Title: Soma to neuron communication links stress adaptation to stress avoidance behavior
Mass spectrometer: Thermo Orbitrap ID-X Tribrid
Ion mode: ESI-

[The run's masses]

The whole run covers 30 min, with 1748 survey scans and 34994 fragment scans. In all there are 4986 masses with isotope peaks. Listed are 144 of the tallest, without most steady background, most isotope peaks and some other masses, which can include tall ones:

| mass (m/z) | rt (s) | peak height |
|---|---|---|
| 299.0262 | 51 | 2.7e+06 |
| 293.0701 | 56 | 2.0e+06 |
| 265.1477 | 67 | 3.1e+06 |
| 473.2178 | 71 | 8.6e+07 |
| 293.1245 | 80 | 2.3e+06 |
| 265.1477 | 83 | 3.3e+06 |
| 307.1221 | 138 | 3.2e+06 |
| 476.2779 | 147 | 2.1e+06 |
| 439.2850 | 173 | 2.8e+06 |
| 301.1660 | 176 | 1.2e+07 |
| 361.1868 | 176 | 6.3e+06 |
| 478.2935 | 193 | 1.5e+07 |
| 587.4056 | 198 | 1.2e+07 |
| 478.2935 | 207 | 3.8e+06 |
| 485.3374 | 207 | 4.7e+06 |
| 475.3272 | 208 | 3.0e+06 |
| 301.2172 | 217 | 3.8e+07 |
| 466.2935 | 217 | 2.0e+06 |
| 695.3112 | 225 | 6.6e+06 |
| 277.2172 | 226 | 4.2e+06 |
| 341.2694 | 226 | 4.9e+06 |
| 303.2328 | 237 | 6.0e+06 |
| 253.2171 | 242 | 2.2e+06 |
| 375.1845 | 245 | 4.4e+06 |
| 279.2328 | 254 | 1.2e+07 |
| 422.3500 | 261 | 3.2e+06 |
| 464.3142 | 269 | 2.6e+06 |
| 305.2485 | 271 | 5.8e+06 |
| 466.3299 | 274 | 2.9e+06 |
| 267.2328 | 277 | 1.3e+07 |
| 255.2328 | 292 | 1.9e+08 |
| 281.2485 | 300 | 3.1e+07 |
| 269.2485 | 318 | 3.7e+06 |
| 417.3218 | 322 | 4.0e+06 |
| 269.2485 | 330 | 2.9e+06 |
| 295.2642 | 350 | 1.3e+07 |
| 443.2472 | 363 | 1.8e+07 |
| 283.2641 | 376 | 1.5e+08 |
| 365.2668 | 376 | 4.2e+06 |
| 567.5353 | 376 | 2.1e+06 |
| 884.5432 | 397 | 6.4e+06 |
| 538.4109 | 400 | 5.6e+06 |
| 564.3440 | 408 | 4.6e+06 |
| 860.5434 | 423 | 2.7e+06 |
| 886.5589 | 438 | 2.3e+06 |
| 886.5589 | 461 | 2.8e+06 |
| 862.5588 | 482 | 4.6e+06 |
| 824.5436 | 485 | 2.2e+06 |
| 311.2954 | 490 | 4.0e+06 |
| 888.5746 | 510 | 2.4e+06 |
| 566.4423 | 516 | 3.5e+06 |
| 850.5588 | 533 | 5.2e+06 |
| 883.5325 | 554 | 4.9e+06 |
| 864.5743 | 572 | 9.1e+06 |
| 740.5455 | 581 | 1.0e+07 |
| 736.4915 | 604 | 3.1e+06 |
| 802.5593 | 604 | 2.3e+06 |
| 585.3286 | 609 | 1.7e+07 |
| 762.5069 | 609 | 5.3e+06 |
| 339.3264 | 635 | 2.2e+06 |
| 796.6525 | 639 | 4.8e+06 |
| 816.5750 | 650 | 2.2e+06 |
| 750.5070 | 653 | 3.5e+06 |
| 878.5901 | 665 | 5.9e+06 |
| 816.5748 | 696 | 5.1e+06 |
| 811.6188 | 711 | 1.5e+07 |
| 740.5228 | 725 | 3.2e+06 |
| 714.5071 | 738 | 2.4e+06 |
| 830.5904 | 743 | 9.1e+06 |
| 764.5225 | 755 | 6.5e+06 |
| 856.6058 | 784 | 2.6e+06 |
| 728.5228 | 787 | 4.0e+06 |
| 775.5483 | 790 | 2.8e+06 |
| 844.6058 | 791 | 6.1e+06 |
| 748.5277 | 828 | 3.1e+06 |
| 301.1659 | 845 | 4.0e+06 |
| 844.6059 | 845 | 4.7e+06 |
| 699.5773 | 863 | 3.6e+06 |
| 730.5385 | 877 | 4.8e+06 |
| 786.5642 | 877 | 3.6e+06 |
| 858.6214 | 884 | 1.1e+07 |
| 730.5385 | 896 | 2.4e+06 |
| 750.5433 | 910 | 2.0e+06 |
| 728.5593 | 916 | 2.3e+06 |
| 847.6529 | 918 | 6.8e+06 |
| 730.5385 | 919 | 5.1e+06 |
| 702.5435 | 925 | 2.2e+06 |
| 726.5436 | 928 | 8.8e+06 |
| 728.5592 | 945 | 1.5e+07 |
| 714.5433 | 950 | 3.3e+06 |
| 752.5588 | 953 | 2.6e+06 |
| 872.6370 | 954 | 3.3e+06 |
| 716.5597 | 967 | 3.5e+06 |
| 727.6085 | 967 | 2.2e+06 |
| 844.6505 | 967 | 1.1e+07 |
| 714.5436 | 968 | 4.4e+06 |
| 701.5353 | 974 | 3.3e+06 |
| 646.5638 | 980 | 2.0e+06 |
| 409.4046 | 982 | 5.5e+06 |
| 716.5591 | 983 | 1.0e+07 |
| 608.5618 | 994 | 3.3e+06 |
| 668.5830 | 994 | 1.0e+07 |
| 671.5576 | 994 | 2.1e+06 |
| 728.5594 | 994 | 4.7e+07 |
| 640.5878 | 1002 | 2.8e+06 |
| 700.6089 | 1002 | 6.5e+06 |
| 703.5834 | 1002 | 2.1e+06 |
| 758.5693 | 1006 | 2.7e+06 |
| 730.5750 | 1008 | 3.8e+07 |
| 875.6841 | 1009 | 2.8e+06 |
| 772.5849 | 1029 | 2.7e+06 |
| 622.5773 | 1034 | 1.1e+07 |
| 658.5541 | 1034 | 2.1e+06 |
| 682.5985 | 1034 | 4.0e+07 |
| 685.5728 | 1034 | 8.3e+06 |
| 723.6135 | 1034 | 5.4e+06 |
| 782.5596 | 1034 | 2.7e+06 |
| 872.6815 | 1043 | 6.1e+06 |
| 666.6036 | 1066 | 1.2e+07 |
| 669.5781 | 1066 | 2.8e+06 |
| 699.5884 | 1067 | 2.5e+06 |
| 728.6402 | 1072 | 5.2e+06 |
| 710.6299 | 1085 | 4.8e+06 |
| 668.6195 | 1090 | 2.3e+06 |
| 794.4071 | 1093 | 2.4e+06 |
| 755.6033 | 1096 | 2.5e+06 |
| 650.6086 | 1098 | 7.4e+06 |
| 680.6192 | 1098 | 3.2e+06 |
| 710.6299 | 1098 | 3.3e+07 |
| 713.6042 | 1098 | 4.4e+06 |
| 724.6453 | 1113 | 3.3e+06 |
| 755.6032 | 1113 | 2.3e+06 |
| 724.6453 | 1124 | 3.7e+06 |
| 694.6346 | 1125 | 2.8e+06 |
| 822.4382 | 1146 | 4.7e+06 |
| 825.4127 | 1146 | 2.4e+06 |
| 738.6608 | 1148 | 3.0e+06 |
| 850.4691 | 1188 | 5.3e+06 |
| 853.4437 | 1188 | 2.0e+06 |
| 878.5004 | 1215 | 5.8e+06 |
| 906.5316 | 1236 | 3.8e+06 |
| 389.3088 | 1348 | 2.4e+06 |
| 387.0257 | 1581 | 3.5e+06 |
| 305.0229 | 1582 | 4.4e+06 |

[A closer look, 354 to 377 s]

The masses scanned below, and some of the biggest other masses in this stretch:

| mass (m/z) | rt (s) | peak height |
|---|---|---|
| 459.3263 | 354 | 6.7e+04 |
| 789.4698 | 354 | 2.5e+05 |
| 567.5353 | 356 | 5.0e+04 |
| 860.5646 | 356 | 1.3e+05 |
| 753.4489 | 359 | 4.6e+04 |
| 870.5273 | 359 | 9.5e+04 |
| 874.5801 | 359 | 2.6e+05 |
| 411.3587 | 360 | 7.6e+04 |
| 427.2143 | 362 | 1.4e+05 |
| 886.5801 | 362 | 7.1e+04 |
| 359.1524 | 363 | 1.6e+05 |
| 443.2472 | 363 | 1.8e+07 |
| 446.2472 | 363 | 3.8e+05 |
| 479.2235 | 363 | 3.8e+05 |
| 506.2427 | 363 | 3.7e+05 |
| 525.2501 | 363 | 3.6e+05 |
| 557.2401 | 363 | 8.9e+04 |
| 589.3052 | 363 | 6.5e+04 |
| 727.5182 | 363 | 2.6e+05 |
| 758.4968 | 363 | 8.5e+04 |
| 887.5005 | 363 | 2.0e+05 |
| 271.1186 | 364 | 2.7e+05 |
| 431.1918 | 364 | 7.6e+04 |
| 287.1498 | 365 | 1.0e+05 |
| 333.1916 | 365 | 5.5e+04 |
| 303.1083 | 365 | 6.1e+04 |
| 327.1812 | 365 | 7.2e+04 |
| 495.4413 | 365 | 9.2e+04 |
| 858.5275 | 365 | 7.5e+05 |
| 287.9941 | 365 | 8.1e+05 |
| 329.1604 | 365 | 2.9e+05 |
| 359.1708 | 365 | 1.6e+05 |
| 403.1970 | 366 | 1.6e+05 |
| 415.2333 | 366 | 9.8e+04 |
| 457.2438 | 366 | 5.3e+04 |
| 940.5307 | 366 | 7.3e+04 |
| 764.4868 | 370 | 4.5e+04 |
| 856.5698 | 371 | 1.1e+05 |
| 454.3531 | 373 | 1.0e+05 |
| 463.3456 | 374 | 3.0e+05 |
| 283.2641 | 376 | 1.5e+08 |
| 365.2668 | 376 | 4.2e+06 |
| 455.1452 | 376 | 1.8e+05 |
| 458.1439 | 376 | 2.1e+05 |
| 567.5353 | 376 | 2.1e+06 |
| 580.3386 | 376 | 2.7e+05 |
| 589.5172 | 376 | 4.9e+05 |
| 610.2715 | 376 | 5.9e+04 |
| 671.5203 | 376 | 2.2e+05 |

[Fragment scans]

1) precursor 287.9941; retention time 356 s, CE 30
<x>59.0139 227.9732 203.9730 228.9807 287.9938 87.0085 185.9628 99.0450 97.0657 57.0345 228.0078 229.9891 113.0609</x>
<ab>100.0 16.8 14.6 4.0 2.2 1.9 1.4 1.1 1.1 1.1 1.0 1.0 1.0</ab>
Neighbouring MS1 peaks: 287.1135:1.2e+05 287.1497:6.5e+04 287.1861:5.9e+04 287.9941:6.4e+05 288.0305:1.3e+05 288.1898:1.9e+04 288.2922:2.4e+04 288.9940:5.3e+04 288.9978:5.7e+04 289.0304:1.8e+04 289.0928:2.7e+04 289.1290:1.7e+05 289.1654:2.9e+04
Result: Neutral losses: C2H4O2 to 227.9732. Ranked ion formulas (unconfirmed): C8H8N3O5P2-, score 0.85; C6H11NO8PS-, score 0.10. The first would be C8H9N3O5P2 as [M-H]-. Assuming C8H8N3O5P2-: assigned ions: 227.9732 C6H4N3O3P2-, 203.9730 C4H4N3O3P2-, 59.0139 C2H3O2-. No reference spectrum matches.

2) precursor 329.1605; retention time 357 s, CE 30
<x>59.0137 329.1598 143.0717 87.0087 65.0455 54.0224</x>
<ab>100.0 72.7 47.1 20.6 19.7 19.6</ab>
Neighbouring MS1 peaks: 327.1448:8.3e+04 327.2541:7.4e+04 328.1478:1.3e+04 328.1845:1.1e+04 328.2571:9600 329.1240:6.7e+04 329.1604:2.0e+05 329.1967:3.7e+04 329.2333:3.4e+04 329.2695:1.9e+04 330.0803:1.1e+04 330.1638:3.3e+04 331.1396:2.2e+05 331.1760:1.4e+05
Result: Composition C16H25O7-; not identified further. A better scan would help confirm this. (p = 0.96).
Fragment ions:
  329.1598 = precursor
  143.0717 = C7H11O3-
  87.0087 = C3H3O3-
  59.0137 = C2H3O2-

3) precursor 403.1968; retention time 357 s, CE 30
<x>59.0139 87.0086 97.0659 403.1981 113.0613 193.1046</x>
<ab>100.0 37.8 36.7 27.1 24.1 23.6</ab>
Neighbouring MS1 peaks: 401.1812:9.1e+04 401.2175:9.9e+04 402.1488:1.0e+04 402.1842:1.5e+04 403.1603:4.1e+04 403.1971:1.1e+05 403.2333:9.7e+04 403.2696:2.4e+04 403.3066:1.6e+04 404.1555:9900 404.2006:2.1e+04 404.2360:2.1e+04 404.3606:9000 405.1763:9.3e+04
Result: Composition C19H31O9-; not identified further. (p = 0.94).
Fragment ions:
  403.1981 = precursor
  113.0613 = C6H9O2-
  97.0659 = C6H9O-
  87.0086 = C3H3O3-
  59.0139 = C2H3O2-

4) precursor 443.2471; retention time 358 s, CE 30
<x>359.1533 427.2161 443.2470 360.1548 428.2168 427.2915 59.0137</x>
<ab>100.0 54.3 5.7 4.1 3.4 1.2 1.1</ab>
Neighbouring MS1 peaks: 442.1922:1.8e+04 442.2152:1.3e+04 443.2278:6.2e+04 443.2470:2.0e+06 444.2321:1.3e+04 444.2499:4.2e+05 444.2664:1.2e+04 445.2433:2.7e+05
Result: Ranked ion formulas (unconfirmed): C23H39O6S-, score 0.77. The first would be C23H40O6S as [M-H]-. Assuming C23H39O6S-: assigned product ions: 427.2161 C22H35O6S-, 359.1533 C17H27O6S-. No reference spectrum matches.

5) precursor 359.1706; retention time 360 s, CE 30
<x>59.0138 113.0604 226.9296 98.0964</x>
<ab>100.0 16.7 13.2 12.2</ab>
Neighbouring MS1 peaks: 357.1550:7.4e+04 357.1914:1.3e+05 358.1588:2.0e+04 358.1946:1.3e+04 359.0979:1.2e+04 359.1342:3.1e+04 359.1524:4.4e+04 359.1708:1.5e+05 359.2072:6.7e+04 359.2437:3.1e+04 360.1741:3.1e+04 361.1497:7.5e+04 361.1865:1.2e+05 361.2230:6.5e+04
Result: Composition C17H27O8-; not identified further. (p = 0.92).
Fragment ions:
  113.0604 = C6H9O2-
  59.0138 = C2H3O2-

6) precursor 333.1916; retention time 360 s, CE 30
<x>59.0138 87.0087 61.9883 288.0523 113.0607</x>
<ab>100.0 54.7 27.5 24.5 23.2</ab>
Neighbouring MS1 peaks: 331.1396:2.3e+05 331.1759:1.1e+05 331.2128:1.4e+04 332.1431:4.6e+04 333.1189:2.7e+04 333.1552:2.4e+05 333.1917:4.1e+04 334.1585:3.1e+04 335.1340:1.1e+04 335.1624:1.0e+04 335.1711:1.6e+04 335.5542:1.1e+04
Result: Best ion formula, uncertain: C16H29O7-. (p = 0.69) The spectrum may be mixed.
Fragment ions:
  113.0607 = C6H9O2-
  87.0087 = C3H3O3-
  59.0138 = C2H3O2-

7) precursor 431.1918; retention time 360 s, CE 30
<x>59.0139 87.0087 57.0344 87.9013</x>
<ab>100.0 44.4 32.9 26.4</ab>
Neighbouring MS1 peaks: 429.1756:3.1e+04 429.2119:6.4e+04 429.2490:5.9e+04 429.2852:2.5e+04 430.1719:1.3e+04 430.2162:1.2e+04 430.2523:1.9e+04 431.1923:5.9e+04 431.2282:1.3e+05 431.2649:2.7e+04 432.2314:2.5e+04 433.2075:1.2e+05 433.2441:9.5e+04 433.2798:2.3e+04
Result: Composition C20H31O10-; not identified further. (p = 0.95).
Fragment ions:
  87.0087 = C3H3O3-
  59.0139 = C2H3O2-
  57.0344 = C3H5O-

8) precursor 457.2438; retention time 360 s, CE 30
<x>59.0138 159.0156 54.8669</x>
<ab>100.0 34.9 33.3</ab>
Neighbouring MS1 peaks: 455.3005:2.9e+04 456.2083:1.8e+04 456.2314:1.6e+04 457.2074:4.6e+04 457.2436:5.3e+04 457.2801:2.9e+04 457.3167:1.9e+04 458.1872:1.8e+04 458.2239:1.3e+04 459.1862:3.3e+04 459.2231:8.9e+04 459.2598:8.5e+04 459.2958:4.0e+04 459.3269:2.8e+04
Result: Best ion formula, uncertain: C23H37O9-. This ion alone may not settle the call. (p = 0.86) The spectrum may be mixed.
Fragment ions:
  59.0138 = C2H3O2-

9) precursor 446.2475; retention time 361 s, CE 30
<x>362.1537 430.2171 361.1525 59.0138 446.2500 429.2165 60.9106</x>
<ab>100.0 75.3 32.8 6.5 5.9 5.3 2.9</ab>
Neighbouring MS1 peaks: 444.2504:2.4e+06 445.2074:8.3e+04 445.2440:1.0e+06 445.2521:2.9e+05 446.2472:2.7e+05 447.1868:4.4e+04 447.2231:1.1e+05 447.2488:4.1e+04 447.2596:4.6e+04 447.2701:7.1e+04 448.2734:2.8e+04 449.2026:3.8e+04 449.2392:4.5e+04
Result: Best ion formula, uncertain: C22H37O9-. What was isolated is the M+1 isotope of that ion.

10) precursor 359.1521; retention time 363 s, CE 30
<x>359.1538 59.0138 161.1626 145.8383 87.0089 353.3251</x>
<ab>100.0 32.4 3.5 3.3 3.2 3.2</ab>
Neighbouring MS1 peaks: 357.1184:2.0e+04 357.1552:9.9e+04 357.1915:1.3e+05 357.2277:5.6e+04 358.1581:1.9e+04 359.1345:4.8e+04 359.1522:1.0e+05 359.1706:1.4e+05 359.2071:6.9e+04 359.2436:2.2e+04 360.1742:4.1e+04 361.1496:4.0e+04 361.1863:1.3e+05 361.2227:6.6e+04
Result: Best ion formula, uncertain: C17H25O8-. What was isolated is the M+2 isotope of that ion. (p = 0.88) The spectrum may be mixed.

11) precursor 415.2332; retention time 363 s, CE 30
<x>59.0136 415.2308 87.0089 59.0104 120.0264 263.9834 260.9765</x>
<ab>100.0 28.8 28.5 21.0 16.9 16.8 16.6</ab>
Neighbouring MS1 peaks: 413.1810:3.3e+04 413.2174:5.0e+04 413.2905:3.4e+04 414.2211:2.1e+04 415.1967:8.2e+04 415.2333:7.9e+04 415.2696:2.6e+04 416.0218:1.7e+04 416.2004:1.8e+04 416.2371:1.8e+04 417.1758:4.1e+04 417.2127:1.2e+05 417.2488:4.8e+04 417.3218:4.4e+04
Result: Composition C21H35O8-; not identified further. A better scan would help confirm this. (p = 0.97) The spectrum may be mixed.
Fragment ions:
  415.2308 = precursor
  87.0089 = C3H3O3-
  59.0136 = C2H3O2-

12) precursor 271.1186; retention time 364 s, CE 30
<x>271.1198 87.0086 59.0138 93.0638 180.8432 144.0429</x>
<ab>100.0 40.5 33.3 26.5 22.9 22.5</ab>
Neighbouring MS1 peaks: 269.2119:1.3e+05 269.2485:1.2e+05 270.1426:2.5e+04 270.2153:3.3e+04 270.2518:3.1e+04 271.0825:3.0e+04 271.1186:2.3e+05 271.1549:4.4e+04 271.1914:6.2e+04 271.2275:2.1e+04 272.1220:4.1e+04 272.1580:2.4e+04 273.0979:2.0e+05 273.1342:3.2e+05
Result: Best ion formula, uncertain: C13H19O6-. (p = 0.53).
Fragment ions:
  271.1198 = precursor
  87.0086 = C3H3O3-
  59.0138 = C2H3O2-

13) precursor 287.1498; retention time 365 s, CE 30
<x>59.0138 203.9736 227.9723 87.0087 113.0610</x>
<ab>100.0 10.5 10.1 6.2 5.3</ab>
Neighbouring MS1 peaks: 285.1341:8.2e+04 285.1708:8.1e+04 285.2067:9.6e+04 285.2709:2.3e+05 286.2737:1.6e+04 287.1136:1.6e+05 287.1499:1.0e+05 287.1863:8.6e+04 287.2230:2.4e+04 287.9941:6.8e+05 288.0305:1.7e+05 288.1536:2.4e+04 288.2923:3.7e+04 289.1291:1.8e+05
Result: Best ion formula, uncertain: C14H23O6-. (p = 0.57) The spectrum may be mixed.
Fragment ions:
  113.0610 = C6H9O2-
  87.0087 = C3H3O3-
  59.0138 = C2H3O2-

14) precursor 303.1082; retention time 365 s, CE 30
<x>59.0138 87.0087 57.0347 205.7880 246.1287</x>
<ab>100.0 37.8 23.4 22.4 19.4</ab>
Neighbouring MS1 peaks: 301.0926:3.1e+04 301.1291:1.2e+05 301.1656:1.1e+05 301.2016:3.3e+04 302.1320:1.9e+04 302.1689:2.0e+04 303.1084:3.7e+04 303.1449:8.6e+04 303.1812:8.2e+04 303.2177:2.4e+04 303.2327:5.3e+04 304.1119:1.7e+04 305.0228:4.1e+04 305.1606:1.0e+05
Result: Formula: undetermined. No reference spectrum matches. The spectrum may be mixed.

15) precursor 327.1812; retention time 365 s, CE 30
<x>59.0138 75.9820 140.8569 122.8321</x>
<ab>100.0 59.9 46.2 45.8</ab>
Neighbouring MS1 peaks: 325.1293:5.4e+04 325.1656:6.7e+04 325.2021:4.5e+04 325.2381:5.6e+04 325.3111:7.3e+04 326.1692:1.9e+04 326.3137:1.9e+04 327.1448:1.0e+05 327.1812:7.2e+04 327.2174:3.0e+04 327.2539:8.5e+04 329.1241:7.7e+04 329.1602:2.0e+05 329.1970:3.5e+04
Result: Best ion formula, uncertain: C17H27O6-. The spectrum may be mixed.

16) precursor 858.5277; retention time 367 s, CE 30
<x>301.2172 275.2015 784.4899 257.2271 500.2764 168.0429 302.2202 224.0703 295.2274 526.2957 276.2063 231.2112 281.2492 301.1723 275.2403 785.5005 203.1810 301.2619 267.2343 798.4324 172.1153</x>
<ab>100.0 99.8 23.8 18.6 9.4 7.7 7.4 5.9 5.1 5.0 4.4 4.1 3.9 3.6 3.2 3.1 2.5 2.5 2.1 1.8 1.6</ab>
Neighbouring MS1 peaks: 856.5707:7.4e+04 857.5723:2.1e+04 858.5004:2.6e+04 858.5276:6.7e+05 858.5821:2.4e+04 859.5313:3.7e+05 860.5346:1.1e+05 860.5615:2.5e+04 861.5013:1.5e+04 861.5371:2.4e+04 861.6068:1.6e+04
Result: Fragments are those of a phosphatidylcholine. Mass fits PC 18:4_20:5, C46H74NO8P, as [M+CH3COO]-. Double-bond positions are not determined.
Fragment ions:
  784.4899 = C45H71NO8P- (loss of C3H6O2)
  301.2172 = C20H29O2-
  295.2274 = C18H31O3-
  275.2015 = C18H27O2-
  257.2271 = C19H29-
  231.2112 = C17H27-
  168.0429 = C4H11NO4P-

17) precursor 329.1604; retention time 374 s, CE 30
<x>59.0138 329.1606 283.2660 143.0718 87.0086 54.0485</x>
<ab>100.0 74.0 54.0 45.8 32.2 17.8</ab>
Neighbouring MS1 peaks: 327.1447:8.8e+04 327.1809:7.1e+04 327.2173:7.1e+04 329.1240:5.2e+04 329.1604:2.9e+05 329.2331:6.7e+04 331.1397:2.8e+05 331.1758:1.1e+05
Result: Best ion formula, uncertain: C16H25O7-. A better scan would help confirm this. (p = 0.88).
Fragment ions:
  329.1606 = precursor
  143.0718 = C7H11O3-
  87.0086 = C3H3O3-
  59.0138 = C2H3O2-

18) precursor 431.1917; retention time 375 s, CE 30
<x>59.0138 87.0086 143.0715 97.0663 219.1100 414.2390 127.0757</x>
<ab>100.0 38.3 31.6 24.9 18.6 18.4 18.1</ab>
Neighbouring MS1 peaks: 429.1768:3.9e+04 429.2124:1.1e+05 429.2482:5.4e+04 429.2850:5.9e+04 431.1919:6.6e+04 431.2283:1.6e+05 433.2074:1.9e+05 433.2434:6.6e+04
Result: Best ion formula, uncertain: C20H31O10-. (p = 0.69) The spectrum may be mixed.
Fragment ions:
  143.0715 = C7H11O3-
  127.0757 = C7H11O2-
  97.0663 = C6H9O-
  87.0086 = C3H3O3-
  59.0138 = C2H3O2-

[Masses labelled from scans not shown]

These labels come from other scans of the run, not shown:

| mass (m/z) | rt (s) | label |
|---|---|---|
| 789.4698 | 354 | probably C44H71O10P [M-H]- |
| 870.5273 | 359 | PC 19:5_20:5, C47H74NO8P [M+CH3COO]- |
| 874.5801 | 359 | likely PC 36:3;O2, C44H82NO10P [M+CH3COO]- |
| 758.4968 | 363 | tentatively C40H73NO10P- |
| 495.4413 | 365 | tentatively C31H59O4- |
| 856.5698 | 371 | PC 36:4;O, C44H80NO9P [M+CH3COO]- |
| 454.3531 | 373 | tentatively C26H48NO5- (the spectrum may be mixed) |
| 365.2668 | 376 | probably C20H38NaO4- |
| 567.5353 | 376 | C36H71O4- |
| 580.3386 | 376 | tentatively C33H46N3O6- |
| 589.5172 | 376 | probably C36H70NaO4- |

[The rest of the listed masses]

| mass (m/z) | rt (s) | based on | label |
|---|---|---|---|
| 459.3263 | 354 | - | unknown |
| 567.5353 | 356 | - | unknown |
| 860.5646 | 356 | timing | probably [M+HCOO]- of the molecule that gives 874.5801 (likely PC 36:3;O2) |
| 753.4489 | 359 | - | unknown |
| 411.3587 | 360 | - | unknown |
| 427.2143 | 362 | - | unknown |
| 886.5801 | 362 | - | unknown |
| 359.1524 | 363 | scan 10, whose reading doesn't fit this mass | unknown |
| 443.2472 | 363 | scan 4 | unknown |
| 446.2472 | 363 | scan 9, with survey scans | probably an isotope peak of 443.2472 |
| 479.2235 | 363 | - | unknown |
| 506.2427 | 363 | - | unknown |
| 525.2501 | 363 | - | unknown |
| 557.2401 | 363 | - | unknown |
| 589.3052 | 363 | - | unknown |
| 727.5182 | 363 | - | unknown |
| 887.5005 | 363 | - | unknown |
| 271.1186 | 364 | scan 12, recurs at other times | tentatively C13H19O6- (perhaps background, or a peak's tail) |
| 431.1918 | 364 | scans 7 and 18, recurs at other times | C20H31O10- (perhaps background, or a peak's tail) |
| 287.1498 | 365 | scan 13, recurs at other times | tentatively C14H23O6- (the spectrum may be mixed) (perhaps background, or a peak's tail) |
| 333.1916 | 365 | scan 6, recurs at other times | tentatively C16H29O7- (the spectrum may be mixed) (perhaps background, or a peak's tail) |
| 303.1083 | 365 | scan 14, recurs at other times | unknown (perhaps background, or a peak's tail) |
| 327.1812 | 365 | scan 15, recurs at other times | tentatively C17H27O6- (the spectrum may be mixed) (perhaps background, or a peak's tail) |
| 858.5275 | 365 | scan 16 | PC 18:4_20:5, C46H74NO8P [M+CH3COO]- |
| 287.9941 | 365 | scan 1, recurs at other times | unknown (perhaps background, or a peak's tail) |
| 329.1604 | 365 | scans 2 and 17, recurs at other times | probably C16H25O7- (perhaps background, or a peak's tail) |
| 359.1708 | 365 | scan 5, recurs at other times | C17H27O8- (perhaps background, or a peak's tail) |
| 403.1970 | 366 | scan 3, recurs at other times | C19H31O9- (perhaps background, or a peak's tail) |
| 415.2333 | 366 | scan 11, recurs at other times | probably C21H35O8- (the spectrum may be mixed) (perhaps background, or a peak's tail) |
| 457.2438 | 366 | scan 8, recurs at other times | tentatively C23H37O9- (the spectrum may be mixed) (perhaps background, or a peak's tail) |
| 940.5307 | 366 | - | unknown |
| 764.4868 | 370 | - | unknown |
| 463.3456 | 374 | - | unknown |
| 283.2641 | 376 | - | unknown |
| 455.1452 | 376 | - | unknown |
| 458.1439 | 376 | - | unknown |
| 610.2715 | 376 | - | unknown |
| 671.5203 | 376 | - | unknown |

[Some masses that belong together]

- At 359 s, 2 masses probably come from one molecule, likely PC 36:3;O2 (C44H82NO10P): 874.5801 [M+CH3COO]- and 860.5646 [M+HCOO]-.